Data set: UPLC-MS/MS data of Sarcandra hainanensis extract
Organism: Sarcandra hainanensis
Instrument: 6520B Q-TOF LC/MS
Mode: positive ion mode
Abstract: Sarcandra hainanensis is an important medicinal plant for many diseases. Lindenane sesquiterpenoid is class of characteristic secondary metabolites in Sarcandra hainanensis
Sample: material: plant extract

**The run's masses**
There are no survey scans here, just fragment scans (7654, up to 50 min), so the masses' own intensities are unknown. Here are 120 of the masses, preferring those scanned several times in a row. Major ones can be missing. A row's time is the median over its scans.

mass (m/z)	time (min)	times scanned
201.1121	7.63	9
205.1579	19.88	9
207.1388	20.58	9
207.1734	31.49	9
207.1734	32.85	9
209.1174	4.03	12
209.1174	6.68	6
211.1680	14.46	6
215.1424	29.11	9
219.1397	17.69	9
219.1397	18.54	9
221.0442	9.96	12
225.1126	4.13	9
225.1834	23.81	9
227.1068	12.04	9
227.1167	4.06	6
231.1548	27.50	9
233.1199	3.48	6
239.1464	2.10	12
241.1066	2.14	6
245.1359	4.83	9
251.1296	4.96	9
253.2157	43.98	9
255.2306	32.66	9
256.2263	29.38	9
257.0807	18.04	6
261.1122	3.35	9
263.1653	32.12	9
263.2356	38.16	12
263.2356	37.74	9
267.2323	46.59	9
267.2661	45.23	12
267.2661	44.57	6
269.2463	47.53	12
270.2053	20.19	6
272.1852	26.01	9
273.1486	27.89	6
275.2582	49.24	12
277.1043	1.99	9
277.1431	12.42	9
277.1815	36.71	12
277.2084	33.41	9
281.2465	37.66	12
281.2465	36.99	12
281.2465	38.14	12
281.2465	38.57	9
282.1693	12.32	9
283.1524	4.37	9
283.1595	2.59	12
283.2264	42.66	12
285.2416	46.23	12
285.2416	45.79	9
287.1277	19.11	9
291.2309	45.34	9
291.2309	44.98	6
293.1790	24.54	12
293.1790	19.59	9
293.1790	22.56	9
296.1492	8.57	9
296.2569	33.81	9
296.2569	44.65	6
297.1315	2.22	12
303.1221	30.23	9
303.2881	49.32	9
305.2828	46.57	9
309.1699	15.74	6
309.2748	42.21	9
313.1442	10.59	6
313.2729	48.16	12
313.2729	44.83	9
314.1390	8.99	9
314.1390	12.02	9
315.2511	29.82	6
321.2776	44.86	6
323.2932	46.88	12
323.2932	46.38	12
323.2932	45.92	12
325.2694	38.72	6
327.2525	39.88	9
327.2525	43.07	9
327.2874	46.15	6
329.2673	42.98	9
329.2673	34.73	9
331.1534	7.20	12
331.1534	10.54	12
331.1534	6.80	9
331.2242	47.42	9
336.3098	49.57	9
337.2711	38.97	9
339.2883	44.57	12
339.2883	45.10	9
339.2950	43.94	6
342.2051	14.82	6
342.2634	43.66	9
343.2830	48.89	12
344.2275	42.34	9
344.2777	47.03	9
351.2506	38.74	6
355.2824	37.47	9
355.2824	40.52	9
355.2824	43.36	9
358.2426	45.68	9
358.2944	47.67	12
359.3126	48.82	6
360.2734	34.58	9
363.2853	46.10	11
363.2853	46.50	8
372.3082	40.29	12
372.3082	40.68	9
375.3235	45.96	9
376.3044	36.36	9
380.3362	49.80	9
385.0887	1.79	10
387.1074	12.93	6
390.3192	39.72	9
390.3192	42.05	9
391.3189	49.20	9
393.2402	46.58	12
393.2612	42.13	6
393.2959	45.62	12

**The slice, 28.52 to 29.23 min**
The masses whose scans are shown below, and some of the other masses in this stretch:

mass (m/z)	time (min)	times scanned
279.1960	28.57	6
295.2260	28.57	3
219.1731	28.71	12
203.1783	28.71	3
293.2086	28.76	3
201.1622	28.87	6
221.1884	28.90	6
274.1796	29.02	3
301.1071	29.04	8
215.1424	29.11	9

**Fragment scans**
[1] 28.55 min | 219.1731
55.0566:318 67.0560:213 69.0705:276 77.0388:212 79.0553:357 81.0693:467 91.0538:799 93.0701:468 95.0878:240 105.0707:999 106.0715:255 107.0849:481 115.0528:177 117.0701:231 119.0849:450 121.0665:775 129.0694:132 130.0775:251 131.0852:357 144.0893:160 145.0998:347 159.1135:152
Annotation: Composition C15H23O+; not identified further.

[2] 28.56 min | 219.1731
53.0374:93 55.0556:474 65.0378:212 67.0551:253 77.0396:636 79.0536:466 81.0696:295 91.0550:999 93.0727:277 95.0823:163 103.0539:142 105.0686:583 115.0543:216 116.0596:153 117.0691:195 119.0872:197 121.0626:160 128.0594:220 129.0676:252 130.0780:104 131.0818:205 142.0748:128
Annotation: Composition C15H23O+; not identified further. Class: Prenol lipids.

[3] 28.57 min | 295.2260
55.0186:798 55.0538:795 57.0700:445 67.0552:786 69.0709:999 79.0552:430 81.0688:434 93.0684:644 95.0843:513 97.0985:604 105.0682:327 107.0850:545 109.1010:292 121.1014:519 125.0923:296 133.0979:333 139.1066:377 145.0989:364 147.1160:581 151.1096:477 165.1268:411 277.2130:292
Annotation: C18H31O3+; most likely C18H30O3 as [M+H]+. No structure assigned. Class: Fatty Acyls.

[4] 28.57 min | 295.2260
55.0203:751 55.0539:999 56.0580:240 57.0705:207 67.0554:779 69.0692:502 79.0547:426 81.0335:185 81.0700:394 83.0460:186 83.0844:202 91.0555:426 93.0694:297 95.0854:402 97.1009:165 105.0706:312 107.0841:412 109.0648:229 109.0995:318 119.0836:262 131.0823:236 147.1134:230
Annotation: Composition C18H31O3+; not identified further.

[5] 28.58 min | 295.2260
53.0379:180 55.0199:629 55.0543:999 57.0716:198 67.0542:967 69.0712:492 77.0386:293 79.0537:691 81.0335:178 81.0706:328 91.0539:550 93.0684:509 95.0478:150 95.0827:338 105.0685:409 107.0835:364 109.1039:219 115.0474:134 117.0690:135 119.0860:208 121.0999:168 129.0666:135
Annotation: C18H31O3+; most likely C18H30O3 as [M+H]+. No structure assigned.

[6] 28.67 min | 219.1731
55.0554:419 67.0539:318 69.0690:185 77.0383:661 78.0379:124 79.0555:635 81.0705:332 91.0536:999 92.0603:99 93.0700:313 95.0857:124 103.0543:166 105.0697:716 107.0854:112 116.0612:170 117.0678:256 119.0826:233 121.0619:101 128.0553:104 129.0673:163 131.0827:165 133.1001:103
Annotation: Composition C15H23O+; not identified further. Class: Prenol lipids.

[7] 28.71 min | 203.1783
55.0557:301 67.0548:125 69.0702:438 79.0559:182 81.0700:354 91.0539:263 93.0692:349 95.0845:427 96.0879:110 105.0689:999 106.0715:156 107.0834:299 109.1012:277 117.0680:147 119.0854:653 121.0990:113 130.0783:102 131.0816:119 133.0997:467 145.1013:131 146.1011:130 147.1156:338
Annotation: Composition C15H23+; not identified further.

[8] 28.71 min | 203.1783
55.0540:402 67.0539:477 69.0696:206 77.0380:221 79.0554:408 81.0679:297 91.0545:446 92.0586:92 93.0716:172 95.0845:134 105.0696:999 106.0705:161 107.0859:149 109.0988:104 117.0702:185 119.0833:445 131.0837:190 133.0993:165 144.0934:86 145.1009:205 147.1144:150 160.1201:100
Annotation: Composition C15H23+; not identified further.

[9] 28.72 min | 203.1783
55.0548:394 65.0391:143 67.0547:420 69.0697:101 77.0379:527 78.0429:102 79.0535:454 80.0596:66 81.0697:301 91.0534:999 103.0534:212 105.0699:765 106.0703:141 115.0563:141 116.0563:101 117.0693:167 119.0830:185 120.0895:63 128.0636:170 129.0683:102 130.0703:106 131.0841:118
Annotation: Composition C15H23+; not identified further.

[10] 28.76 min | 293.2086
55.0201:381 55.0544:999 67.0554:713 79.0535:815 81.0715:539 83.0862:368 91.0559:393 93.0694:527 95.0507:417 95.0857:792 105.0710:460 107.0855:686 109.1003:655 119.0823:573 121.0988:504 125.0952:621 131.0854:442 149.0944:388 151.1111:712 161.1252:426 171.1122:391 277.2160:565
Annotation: Composition C18H29O3+; not identified further. Class: Fatty Acyls.

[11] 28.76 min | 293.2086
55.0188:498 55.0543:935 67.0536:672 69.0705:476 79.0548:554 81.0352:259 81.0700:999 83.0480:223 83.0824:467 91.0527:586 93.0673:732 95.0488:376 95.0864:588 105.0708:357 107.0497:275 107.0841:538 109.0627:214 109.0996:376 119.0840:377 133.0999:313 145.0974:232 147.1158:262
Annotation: Composition C18H29O3+; not identified further. This scan alone may not settle the call.

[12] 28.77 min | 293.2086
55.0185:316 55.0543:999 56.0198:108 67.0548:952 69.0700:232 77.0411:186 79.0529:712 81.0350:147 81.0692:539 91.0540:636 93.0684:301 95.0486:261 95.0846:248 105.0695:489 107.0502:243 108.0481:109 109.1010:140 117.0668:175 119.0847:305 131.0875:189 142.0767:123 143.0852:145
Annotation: Composition C18H29O3+; not identified further.

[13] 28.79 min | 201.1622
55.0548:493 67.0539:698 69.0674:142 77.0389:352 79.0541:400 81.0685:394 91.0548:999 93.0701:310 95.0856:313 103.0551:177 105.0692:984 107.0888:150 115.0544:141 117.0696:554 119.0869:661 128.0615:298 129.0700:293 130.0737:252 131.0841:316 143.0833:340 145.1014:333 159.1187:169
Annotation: Composition C15H21+; not identified further.

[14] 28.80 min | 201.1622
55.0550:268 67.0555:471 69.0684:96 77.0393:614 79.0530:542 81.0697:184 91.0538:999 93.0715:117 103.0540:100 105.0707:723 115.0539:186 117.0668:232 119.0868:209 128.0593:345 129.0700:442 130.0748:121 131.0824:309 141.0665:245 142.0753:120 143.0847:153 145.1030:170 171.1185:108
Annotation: Composition C15H21+; not identified further.

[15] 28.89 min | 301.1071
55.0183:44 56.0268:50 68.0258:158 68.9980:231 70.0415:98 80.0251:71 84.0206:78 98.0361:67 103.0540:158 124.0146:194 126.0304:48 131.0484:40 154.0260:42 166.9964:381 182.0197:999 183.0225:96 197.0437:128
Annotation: C17H17O5+; most likely C17H16O5 as [M+H]+. No structure assigned.

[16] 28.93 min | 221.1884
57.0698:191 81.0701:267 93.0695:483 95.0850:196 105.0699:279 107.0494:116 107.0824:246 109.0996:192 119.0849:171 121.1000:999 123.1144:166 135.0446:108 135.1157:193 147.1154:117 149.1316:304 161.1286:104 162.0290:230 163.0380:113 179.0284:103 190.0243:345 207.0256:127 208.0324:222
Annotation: Composition C15H25O+; not identified further. Class: Prenol lipids.

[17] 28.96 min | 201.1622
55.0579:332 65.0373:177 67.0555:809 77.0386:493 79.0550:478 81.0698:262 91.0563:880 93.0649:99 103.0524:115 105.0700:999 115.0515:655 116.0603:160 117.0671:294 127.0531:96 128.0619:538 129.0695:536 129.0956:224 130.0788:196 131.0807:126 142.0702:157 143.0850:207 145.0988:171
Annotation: Composition C15H21+; not identified further.

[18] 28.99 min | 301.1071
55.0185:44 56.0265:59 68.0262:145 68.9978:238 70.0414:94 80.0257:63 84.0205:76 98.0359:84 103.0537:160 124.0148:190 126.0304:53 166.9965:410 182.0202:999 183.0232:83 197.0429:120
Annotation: C17H17O5+; most likely C17H16O5 as [M+H]+. No structure assigned. Class: Flavonoids.

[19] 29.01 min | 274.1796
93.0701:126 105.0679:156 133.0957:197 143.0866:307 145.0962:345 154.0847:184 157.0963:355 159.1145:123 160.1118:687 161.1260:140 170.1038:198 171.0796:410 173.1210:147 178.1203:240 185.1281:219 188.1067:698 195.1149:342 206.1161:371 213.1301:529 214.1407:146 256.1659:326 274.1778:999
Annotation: Precursor loses C5H8 to 206.1161. Ion formula probably C17H24NO2+.

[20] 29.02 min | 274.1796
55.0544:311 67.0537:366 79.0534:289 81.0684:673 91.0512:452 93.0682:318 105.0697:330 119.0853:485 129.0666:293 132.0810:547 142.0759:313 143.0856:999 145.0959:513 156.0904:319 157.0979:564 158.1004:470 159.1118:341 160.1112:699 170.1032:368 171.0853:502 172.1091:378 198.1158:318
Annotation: Ion formula probably C17H24NO2+.

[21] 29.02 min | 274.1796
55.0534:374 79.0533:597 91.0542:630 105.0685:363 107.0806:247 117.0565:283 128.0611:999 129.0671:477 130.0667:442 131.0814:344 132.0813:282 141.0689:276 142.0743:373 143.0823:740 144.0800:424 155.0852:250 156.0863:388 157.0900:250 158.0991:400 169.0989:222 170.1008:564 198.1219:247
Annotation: C17H24NO2+; most likely C17H23NO2 as [M+H]+. No structure assigned. Some main peaks are unassigned, so the spectrum may be mixed.

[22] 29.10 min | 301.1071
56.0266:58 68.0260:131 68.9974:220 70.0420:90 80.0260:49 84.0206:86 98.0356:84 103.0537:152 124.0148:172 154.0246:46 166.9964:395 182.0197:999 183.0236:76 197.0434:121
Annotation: C17H17O5+; most likely C17H16O5 as [M+H]+. No structure assigned. Class: Flavonoids.

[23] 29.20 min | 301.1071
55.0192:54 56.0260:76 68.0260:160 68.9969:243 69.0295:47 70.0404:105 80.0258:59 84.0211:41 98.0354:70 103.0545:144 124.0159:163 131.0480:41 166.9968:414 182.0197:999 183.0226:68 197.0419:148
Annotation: C17H17O5+; most likely C17H16O5 as [M+H]+. No structure assigned. Class: Flavonoids.

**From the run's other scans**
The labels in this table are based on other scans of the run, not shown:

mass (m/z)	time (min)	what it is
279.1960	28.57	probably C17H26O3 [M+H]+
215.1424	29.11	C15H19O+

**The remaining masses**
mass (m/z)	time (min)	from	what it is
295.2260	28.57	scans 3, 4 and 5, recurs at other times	probably C18H30O3 [M+H]+ (perhaps background, or a peak's tail)
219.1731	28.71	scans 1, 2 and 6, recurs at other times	C15H23O+ (perhaps background, or a peak's tail)
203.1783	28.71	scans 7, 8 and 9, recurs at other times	C15H23+ (perhaps background, or a peak's tail)
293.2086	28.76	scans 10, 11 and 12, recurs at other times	C18H29O3+ (perhaps background, or a peak's tail)
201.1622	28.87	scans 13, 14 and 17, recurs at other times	C15H21+ (perhaps background, or a peak's tail)
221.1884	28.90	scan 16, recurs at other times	C15H25O+ (perhaps background, or a peak's tail)
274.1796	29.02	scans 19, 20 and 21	probably C17H23NO2 [M+H]+ (the spectrum may be mixed)
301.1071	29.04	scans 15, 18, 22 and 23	probably C17H16O5 [M+H]+